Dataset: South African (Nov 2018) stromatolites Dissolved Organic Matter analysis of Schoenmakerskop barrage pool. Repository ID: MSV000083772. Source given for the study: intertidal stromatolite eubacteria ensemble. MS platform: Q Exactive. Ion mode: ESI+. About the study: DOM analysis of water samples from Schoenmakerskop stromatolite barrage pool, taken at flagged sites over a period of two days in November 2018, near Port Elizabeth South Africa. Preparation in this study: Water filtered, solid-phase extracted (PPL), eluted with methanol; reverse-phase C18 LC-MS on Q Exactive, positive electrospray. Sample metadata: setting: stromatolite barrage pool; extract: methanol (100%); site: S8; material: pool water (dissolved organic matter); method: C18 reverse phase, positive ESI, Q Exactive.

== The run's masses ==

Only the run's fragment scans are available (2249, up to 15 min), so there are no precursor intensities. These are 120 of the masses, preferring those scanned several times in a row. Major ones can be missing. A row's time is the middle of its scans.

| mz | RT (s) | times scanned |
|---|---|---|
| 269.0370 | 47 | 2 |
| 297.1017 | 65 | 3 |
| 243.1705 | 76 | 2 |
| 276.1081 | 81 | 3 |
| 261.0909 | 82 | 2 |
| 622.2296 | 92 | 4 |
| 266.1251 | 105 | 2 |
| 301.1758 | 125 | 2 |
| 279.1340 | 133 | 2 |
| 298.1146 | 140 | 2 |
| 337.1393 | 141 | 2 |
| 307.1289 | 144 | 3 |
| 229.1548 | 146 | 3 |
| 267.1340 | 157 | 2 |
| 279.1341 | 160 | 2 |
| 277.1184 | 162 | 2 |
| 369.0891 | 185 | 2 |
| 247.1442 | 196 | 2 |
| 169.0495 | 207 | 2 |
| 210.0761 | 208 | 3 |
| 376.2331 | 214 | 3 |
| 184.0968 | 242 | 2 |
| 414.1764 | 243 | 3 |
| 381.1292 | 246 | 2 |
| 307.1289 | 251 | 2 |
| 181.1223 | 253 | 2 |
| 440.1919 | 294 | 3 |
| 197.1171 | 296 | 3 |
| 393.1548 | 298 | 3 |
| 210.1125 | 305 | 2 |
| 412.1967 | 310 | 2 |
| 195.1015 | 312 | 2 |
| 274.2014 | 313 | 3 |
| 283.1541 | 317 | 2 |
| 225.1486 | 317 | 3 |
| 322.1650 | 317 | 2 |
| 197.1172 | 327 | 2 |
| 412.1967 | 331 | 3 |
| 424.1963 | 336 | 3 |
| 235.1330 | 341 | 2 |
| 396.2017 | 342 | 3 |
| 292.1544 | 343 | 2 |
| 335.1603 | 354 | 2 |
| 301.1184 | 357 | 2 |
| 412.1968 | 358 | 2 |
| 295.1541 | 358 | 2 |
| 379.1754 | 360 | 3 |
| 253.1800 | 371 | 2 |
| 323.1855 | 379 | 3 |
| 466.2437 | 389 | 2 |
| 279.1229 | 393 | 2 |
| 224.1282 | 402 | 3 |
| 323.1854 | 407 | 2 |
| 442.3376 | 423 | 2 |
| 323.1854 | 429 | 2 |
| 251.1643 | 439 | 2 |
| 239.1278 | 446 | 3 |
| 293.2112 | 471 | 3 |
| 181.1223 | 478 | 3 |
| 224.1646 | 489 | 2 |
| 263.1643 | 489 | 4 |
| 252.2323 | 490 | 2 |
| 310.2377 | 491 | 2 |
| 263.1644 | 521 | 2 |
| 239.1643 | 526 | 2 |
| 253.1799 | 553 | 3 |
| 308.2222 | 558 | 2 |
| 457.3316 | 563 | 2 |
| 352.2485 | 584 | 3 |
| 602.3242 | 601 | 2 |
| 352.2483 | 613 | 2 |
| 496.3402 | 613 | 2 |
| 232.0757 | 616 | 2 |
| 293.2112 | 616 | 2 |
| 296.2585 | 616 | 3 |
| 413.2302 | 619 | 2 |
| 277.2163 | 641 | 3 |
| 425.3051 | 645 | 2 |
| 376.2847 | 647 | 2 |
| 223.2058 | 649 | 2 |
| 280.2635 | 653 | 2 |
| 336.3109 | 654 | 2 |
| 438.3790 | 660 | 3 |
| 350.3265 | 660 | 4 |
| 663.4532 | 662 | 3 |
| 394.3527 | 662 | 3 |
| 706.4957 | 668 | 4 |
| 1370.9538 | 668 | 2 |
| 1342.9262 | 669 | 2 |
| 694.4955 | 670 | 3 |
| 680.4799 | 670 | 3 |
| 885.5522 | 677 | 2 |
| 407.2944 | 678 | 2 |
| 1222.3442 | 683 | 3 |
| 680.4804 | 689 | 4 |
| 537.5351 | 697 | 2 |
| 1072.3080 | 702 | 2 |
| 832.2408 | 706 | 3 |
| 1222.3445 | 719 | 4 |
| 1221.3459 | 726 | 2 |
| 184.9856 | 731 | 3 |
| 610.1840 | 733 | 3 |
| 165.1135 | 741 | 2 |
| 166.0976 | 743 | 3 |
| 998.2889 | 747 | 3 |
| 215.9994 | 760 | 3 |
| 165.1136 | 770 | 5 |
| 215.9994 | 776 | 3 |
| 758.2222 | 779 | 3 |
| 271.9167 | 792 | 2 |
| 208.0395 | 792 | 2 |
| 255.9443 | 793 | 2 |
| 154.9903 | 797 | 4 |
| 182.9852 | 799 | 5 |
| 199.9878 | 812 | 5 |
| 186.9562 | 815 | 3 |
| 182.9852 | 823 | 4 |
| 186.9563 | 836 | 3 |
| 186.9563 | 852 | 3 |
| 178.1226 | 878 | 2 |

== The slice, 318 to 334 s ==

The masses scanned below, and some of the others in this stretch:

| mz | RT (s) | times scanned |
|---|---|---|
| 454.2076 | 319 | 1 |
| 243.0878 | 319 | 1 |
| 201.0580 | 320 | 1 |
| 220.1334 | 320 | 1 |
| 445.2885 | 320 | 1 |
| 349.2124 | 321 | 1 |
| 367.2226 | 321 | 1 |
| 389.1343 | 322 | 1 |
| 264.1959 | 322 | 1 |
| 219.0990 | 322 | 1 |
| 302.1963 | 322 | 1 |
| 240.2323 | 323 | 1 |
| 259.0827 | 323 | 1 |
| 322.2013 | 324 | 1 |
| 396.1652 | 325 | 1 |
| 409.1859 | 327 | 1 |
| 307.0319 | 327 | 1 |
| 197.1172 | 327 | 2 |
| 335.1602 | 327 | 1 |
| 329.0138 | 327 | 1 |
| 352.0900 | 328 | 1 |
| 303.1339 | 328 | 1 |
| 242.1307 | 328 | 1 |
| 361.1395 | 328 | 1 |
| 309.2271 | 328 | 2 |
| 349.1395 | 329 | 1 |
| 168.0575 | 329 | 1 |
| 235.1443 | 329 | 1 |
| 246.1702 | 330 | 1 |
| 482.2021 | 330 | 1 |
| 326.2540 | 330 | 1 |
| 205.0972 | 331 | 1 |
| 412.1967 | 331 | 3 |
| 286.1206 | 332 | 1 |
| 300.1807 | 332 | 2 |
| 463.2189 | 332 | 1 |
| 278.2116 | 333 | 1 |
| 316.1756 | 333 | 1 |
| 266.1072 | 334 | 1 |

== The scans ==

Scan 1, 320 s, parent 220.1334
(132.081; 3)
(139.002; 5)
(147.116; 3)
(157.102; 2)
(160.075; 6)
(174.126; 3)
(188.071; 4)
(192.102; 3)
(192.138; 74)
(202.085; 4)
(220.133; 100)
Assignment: Ion C13H18NO2+, likely [M+H]+ of C13H17NO2; structure open.
Assigned peaks: 132.081: C9H10N+ loss of C4H8O2; 160.075: C10H10NO+ loss of C3H8O; 192.102: C11H14NO2+ loss of C2H4; 192.138: C12H18NO+ loss of CO; 220.133: precursor

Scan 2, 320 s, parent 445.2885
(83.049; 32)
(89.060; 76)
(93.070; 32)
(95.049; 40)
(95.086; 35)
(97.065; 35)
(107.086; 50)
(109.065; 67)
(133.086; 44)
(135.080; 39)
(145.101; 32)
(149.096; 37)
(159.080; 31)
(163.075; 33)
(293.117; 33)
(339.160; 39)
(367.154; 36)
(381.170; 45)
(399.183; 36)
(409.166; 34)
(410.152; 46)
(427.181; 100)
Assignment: By mass alone: 149.096 C10H13O+, 145.101 C11H13+, 109.065 C7H9O+, 107.086 C8H11+, 97.065 C6H9O+, 95.086 C7H11+, 95.049 C6H7O+, 93.070 C7H9+, 89.060 C4H9O2+, 83.049 C5H7O+. Commonly read as 89.060 (polyethylene glycol unit), though other structures fit.

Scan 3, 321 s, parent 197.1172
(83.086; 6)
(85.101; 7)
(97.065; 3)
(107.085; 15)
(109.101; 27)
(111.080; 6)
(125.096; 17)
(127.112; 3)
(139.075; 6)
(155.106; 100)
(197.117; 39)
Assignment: Ion formula C11H17O3+; adduct and structure open.
Assigned peaks: 83.086: C6H11+; 85.101: C6H13+; 107.085: C8H11+ loss of C3H6O3; 109.101: C8H13+ loss of C3H4O3; 111.080: C7H11O+ loss of C4H6O2; 125.096: C8H13O+ loss of C3H4O2; 139.075: C8H11O2+ loss of C3H6O; 155.106: C9H15O2+ loss of C2H2O; 197.117: precursor

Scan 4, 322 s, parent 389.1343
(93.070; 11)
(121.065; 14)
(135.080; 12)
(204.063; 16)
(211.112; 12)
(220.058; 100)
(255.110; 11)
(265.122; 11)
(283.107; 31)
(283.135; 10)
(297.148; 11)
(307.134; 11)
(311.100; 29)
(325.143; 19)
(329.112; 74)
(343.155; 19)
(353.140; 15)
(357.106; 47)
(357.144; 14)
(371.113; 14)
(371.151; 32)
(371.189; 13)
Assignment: By mass alone: 121.065 C8H9O+, 93.070 C7H9+.

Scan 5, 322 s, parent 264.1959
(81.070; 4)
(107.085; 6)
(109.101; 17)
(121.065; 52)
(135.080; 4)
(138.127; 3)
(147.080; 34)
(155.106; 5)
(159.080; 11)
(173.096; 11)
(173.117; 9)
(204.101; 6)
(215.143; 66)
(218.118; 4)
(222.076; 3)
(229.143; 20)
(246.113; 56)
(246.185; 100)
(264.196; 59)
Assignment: N-Desmethylvenlafaxine, CNCC(c1ccc(OC)cc1)C1(O)CCCCC1; C16H25NO2, [M+H]+. No standard was run. Likely class: Phenol ethers.
Ranked candidates for C16H25NO2 [M+H]+: N-Desmethylvenlafaxine, CNCC(c1ccc(OC)cc1)C1(O)CCCCC1 93%; other 7%
Assigned peaks: 107.085: C8H11+; 109.101: C8H13+; 121.065: C8H9O+; 147.080: C10H11O+; 155.106: C9H15O2+; 215.143: C15H19O+; 246.185: C16H24NO+ loss of H2O; 264.196: precursor

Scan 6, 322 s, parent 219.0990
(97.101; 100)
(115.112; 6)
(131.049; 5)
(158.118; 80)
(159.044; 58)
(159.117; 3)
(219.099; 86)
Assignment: Ion formula C11H16NaO3+; adduct and structure open. Another ion of the same compound would help confirm this.

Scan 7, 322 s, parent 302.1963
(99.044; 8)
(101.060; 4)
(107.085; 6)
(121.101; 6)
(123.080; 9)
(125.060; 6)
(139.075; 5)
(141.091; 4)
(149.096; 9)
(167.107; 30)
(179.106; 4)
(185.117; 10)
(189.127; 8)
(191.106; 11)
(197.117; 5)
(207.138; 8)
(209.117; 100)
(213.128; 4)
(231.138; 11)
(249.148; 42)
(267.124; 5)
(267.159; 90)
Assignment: Ion formula C15H28NO5+; adduct and structure open.
Assigned peaks: 99.044: C5H7O2+; 107.085: C8H11+; 125.060: C7H9O2+; 139.075: C8H11O2+; 141.091: C8H13O2+; 149.096: C10H13O+; 167.107: C10H15O2+; 185.117: C10H17O3+; 189.127: C13H17O+; 191.106: C12H15O2+; 197.117: C11H17O3+; 207.138: C13H19O2+; 209.117: C12H17O3+; 231.138: C15H19O2+; 249.148: C15H21O3+ loss of 2 H2O + NH3; 267.159: C15H23O4+ loss of H2O + NH3

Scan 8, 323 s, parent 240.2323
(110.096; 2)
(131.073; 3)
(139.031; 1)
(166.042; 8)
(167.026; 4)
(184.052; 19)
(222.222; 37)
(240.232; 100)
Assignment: Ion C15H30NO+, likely [M+H]+ of C15H29NO; structure open. This scan alone may not settle the call.
Assigned peaks: 110.096: C7H12N+; 222.222: C15H28N+ loss of H2O; 240.232: precursor

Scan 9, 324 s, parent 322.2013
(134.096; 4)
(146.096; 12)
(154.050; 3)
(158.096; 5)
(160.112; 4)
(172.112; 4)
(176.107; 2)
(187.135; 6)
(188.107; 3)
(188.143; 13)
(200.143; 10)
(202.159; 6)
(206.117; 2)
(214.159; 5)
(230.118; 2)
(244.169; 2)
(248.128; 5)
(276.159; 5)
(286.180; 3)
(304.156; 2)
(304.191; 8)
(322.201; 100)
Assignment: Ion formula C18H28NO4+; adduct and structure open.
Assigned peaks: 134.096: C9H12N+; 146.096: C10H12N+; 154.050: C7H8NO3+; 158.096: C11H12N+; 160.112: C11H14N+; 172.112: C12H14N+; 176.107: C11H14NO+; 187.135: C13H17N+•; 188.107: C12H14NO+; 188.143: C13H18N+; 200.143: C14H18N+; 202.159: C14H20N+; 206.117: C12H16NO2+; 214.159: C15H20N+; 244.169: C16H22NO+ loss of C2H6O3; 248.128: C14H18NO3+ loss of C4H10O; 276.159: C16H22NO3+ loss of C2H6O; 286.180: C18H24NO2+ loss of 2 H2O; 304.191: C18H26NO3+ loss of H2O; 322.201: precursor

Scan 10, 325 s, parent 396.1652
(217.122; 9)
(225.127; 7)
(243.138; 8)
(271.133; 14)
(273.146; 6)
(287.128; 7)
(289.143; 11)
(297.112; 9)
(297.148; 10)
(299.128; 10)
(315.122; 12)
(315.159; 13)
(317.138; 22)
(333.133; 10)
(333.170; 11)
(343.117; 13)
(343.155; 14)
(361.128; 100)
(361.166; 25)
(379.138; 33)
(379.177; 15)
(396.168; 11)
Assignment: Ion C19H26NO8+, likely [M+NH4]+ of C19H22O8; structure open.
Assigned peaks: 217.122: C14H17O2+; 225.127: C16H17O+; 243.138: C16H19O2+; 271.133: C17H19O3+; 287.128: C17H19O4+; 289.143: C17H21O4+; 297.112: C18H17O4+; 299.128: C18H19O4+; 315.122: C18H19O5+; 317.138: C18H21O5+ loss of CH5NO3; 333.133: C18H21O6+ loss of CH5NO2; 343.117: C19H19O6+ loss of 2 H2O + NH3; 361.128: C19H21O7+ loss of H2O + NH3; 379.138: C19H23O8+ loss of NH3; 396.168: precursor

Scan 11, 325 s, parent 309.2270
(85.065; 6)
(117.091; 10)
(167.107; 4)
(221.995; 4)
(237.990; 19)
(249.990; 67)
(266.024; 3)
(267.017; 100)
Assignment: Tentative composition C15H33O6+. Some main peaks are unassigned, so the spectrum may be mixed.

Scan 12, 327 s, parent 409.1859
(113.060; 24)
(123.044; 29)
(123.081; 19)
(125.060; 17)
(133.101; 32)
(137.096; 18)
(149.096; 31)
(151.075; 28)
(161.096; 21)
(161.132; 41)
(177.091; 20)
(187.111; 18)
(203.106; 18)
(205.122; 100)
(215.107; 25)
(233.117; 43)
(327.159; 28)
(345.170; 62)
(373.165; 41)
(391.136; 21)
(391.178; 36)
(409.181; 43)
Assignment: Ion C21H29O8+, likely [M+H]+ of C21H28O8; structure open.
Assigned peaks: 113.060: C6H9O2+; 123.044: C7H7O2+; 125.060: C7H9O2+; 137.096: C9H13O+; 149.096: C10H13O+; 151.075: C9H11O2+; 161.096: C11H13O+; 161.132: C12H17+; 177.091: C11H13O2+; 187.111: C13H15O+; 203.106: C13H15O2+; 205.122: C13H17O2+; 215.107: C14H15O2+; 233.117: C14H17O3+; 327.159: C20H23O4+; 345.170: C20H25O5+ loss of CH2O2 + H2O; 373.165: C21H25O6+ loss of 2 H2O; 409.181: precursor

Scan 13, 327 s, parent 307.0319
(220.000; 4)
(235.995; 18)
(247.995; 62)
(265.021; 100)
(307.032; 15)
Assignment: Tentative composition C12H11N4O2S2+.
Assigned peaks: 235.995: C9H6N3OS2+ loss of C3H5NO; 247.995: C10H6N3OS2+ loss of C2H5NO; 265.021: C10H9N4OS2+ loss of C2H2O; 307.032: precursor

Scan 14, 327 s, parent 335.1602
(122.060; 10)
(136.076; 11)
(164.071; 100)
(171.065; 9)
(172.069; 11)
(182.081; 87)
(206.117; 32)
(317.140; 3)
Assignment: Ion formula C17H23N2O5+; adduct and structure open.
Ranked candidates for C17H22N2O5 [M+H]+: CC(=O)c1c(C)[nH]c(C(=O)N2CC3COCCC3(C(=O)O)C2)c1C 34%; other 66%
Assigned peaks: 122.060: C7H8NO+; 136.076: C8H10NO+; 164.071: C9H10NO2+; 171.065: C8H11O4+; 182.081: C9H12NO3+; 206.117: C12H16NO2+

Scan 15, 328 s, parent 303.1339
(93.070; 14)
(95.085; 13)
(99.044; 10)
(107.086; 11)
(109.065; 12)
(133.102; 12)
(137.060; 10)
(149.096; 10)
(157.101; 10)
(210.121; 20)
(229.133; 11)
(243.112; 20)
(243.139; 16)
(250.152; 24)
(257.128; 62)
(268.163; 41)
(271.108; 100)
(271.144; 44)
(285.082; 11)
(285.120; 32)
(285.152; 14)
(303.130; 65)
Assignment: Ion formula C16H19N2O4+; adduct and structure open.
Assigned peaks: 93.070: C7H9+; 95.085: C7H11+; 99.044: C5H7O2+; 107.086: C8H11+; 109.065: C7H9O+; 137.060: C8H9O2+; 149.096: C10H13O+; 157.101: C12H13+; 229.133: C14H17N2O+ loss of C2H2O3; 243.112: C14H15N2O2+ loss of C2H4O2; 257.128: C15H17N2O2+ loss of CH2O2; 271.108: C15H15N2O3+ loss of CH4O

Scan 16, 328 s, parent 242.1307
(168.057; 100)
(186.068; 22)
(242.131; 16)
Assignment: Level 2: threo-Dihydrobupropion | C13H20ClNO | [M+H]+ | CC(NC(C)(C)C)C(O)c1cccc(Cl)c1. (Benzenoids / Benzene and substituted derivatives).
Assigned peaks: 168.057: C9H11ClN+ loss of C4H10O; 186.068: C9H13ClNO+ loss of C4H8; 242.131: precursor

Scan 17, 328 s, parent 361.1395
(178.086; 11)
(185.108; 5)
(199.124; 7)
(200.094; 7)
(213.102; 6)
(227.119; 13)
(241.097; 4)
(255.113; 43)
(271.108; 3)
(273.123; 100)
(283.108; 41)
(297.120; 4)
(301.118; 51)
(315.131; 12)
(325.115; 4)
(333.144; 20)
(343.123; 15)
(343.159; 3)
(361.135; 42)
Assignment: Ion C18H21N2O6+, likely [M+H]+ of C18H20N2O6; structure open.
Ranked candidates for C18H20N2O6 [M+H]+: CC1=C(CCC(=O)O)C(=Cc2[nH]c(C=O)c(C)c2CCC(=O)O)NC1=O (in silico) 9%; Cc1c(-c2[nH]c(C=O)c(CCC(=O)O)c2C)[nH]c(C=O)c1CCC(=O)O (in silico) 3%; Cc1c(C=O)[nH]c(-c2[nH]c(C=O)c(C)c2CCC(=O)O)c1CCC(=O)O (in silico) 3%; other 85%
Assigned peaks: 178.086: C10H12NO2+; 185.108: C12H13N2+; 213.102: C13H13N2O+; 241.097: C14H13N2O2+; 255.113: C15H15N2O2+; 273.123: C15H17N2O3+ loss of C3H4O3; 283.108: C16H15N2O3+ loss of C2H6O3; 301.118: C16H17N2O4+ loss of C2H4O2; 333.144: C17H21N2O5+ loss of CO

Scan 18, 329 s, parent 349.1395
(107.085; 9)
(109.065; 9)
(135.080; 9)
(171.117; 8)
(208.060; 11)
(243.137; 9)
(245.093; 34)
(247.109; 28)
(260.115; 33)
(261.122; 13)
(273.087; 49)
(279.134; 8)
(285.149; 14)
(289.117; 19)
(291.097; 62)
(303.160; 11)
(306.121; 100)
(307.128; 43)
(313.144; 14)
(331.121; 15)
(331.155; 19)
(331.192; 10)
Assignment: Tentative composition C17H21N2O6+.
Assigned peaks: 107.085: C8H11+; 109.065: C7H9O+; 171.117: C13H15+; 208.060: C10H10NO4+; 243.137: C16H19O2+; 245.093: C13H13N2O3+; 247.109: C13H15N2O3+; 260.115: C14H16N2O3+•; 273.087: C14H13N2O4+ loss of C3H8O2; 279.134: C14H19N2O4+ loss of C3H2O2; 291.097: C14H15N2O5+ loss of C3H6O; 306.121: C15H18N2O5+•; 307.128: C15H19N2O5+ loss of C2H2O

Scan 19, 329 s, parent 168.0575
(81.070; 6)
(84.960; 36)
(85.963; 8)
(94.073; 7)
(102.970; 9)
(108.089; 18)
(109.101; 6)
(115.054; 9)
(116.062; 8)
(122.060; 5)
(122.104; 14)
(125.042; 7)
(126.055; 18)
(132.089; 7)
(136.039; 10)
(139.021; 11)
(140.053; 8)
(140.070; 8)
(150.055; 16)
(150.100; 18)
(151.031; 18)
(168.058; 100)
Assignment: Ion formula C9H11ClN+; adduct and structure open. Possibly formed in the source.

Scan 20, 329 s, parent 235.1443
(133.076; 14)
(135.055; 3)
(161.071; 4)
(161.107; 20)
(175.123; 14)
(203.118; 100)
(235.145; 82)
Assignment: Ion C13H19N2O2+, likely [M+H]+ of C13H18N2O2; structure open.
Ranked candidates for C13H18N2O2 [M+H]+: Fungerin, COC(=O)C=Cc1ncn(C)c1CC=C(C)C 9%; Visoltricin, COC(=O)C=Cc1c(CC=C(C)C)ncn1C 4%; other 87%
Assigned peaks: 133.076: C8H9N2+; 161.071: C9H9N2O+ loss of C4H10O; 161.107: C10H13N2+ loss of C3H6O2; 175.123: C11H15N2+ loss of C2H4O2; 203.118: C12H15N2O+ loss of CH4O; 235.145: precursor

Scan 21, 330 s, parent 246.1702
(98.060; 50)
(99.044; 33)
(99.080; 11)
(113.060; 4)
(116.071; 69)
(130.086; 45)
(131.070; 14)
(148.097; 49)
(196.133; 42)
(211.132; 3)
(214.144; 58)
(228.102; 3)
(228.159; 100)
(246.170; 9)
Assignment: Ion formula C12H24NO4+; adduct and structure open.
Assigned peaks: 98.060: C5H8NO+; 99.044: C5H7O2+; 99.080: C6H11O+; 113.060: C6H9O2+; 116.071: C5H10NO2+; 130.086: C6H12NO2+; 131.070: C6H11O3+; 148.097: C6H14NO3+ loss of C6H10O; 196.133: C11H18NO2+; 214.144: C11H20NO3+ loss of CH4O; 228.159: C12H22NO3+ loss of H2O; 246.170: precursor

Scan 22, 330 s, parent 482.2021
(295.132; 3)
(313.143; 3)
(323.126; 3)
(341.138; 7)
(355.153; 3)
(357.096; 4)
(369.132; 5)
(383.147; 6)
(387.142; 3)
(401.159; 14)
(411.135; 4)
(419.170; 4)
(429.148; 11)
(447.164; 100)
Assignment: Ion C23H32NO10+, likely [M+NH4]+ of C23H28O10; structure open.
Assigned peaks: 341.138: C20H21O5+; 369.132: C21H21O6+; 401.159: C22H25O7+; 419.170: C22H27O8+ loss of CH5NO2; 447.164: C23H27O9+ loss of H2O + NH3

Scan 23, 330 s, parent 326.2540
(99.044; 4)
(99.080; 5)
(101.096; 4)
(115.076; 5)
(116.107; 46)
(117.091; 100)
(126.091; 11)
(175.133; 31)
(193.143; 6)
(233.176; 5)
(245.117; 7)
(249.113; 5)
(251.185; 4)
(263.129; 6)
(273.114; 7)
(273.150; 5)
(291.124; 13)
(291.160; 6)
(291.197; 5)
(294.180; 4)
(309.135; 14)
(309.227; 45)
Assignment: Ion formula C15H36NO6+; adduct and structure open. Likely class: Organooxygen compounds.
Assigned peaks: 99.044: C5H7O2+; 99.080: C6H11O+; 115.076: C6H11O2+; 117.091: C6H13O2+; 175.133: C9H19O3+; 193.143: C9H21O4+; 233.176: C12H25O4+; 251.185: C12H27O5+ loss of C3H9NO; 309.227: C15H33O6+ loss of NH3

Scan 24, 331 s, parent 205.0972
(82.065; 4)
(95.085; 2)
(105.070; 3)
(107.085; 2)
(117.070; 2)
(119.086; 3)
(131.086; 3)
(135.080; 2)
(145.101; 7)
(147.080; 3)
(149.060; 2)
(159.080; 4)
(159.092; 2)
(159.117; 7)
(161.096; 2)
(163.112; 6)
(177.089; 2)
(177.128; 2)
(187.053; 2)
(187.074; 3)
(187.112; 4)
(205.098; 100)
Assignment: Ion C11H13N2O2+, likely [M+H]+ of C11H12N2O2; structure open.
Assigned peaks: 82.065: C5H8N+; 95.085: C7H11+; 105.070: C8H9+; 107.085: C8H11+ loss of C3H2N2O2; 117.070: C9H9+ loss of C2H4N2O2; 119.086: C9H11+ loss of C2H2N2O2; 131.086: C10H11+ loss of CH2N2O2; 147.080: C10H11O+ loss of CH2N2O; 149.060: C9H9O2+ loss of C2H4N2; 159.092: C10H11N2+ loss of CH2O2; 205.098: precursor

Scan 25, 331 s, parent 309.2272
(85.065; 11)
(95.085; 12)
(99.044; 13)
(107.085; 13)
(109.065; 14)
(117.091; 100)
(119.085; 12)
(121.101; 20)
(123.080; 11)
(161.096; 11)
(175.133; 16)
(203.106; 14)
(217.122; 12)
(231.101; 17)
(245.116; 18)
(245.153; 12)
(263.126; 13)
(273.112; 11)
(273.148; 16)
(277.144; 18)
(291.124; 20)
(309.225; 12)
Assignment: Ion C15H33O6+, likely [M+H]+ of C15H32O6; structure open.
Assigned peaks: 85.065: C5H9O+; 95.085: C7H11+; 99.044: C5H7O2+; 107.085: C8H11+; 109.065: C7H9O+; 117.091: C6H13O2+; 119.085: C9H11+; 161.096: C11H13O+; 175.133: C9H19O3+; 309.225: precursor

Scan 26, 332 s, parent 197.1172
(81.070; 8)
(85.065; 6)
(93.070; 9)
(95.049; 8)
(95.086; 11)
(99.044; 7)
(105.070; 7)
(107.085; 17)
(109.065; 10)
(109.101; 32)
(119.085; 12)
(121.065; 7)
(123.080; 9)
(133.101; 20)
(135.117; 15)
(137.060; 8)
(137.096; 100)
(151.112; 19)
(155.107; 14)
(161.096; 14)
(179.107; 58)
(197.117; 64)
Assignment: Ion formula C11H17O3+; adduct and structure open.
Assigned peaks: 81.070: C6H9+; 85.065: C5H9O+; 93.070: C7H9+; 95.049: C6H7O+; 95.086: C7H11+; 99.044: C5H7O2+ loss of C6H10O; 105.070: C8H9+ loss of C3H8O3; 107.085: C8H11+ loss of C3H6O3; 109.065: C7H9O+ loss of C4H8O2; 109.101: C8H13+ loss of C3H4O3; 119.085: C9H11+ loss of C2H6O3; 121.065: C8H9O+ loss of C3H8O2; 135.117: C10H15+ loss of CH2O3; 137.060: C8H9O2+ loss of C3H8O; 137.096: C9H13O+ loss of C2H4O2; 151.112: C10H15O+ loss of CH2O2; 155.107: C9H15O2+ loss of C2H2O; 161.096: C11H13O+ loss of 2 H2O; 179.107: C11H15O2+ loss of H2O; 197.117: precursor

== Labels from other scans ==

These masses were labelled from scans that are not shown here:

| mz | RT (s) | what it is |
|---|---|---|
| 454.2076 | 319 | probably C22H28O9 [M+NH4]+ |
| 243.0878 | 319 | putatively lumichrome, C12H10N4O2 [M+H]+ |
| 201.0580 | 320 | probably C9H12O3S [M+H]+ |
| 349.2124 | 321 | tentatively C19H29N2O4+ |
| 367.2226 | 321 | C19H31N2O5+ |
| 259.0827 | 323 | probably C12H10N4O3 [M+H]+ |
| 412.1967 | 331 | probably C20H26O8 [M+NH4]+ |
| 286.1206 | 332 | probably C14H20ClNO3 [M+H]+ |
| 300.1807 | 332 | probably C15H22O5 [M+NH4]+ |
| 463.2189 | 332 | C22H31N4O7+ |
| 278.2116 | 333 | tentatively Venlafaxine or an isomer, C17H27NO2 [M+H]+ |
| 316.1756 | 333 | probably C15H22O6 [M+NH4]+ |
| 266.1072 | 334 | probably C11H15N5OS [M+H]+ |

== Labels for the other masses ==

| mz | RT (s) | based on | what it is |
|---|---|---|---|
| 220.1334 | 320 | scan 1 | probably C13H17NO2 [M+H]+ |
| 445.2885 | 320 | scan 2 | unknown |
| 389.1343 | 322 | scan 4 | unknown |
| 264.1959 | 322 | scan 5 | N-Desmethylvenlafaxine, C16H25NO2 [M+H]+ |
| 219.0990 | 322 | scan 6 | probably C11H16NaO3+ |
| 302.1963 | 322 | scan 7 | C15H28NO5+ |
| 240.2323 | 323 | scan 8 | probably C15H29NO [M+H]+ |
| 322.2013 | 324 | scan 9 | C18H28NO4+ |
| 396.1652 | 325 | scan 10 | probably C19H22O8 [M+NH4]+ |
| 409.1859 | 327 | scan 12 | probably C21H28O8 [M+H]+ |
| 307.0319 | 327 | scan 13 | tentatively C12H11N4O2S2+ |
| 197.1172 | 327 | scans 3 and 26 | C11H17O3+ |
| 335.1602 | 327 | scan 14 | C17H23N2O5+ |
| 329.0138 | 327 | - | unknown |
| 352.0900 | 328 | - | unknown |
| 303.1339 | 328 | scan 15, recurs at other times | C16H19N2O4+ (perhaps background, or a peak's tail) |
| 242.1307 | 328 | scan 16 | putatively threo-Dihydrobupropion, C13H20ClNO [M+H]+ |
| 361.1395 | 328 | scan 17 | probably C18H20N2O6 [M+H]+ |
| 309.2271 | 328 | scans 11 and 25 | probably C15H32O6 [M+H]+ |
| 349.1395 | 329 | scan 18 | tentatively C17H21N2O6+ |
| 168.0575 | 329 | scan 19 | probably C9H11ClN+ |
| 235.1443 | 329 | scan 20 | probably C13H18N2O2 [M+H]+ |
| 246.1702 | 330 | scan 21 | C12H24NO4+ |
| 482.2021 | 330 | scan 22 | probably C23H28O10 [M+NH4]+ |
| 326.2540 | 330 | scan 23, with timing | probably [M+NH4]+ of the molecule that gives 309.2271 (C15H32O6) |
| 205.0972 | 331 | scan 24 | probably C11H12N2O2 [M+H]+ |

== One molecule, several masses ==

- At 328 s, 2 masses probably come from one molecule, C15H32O6: 309.2271 [M+H]+ and 326.2540 [M+NH4]+.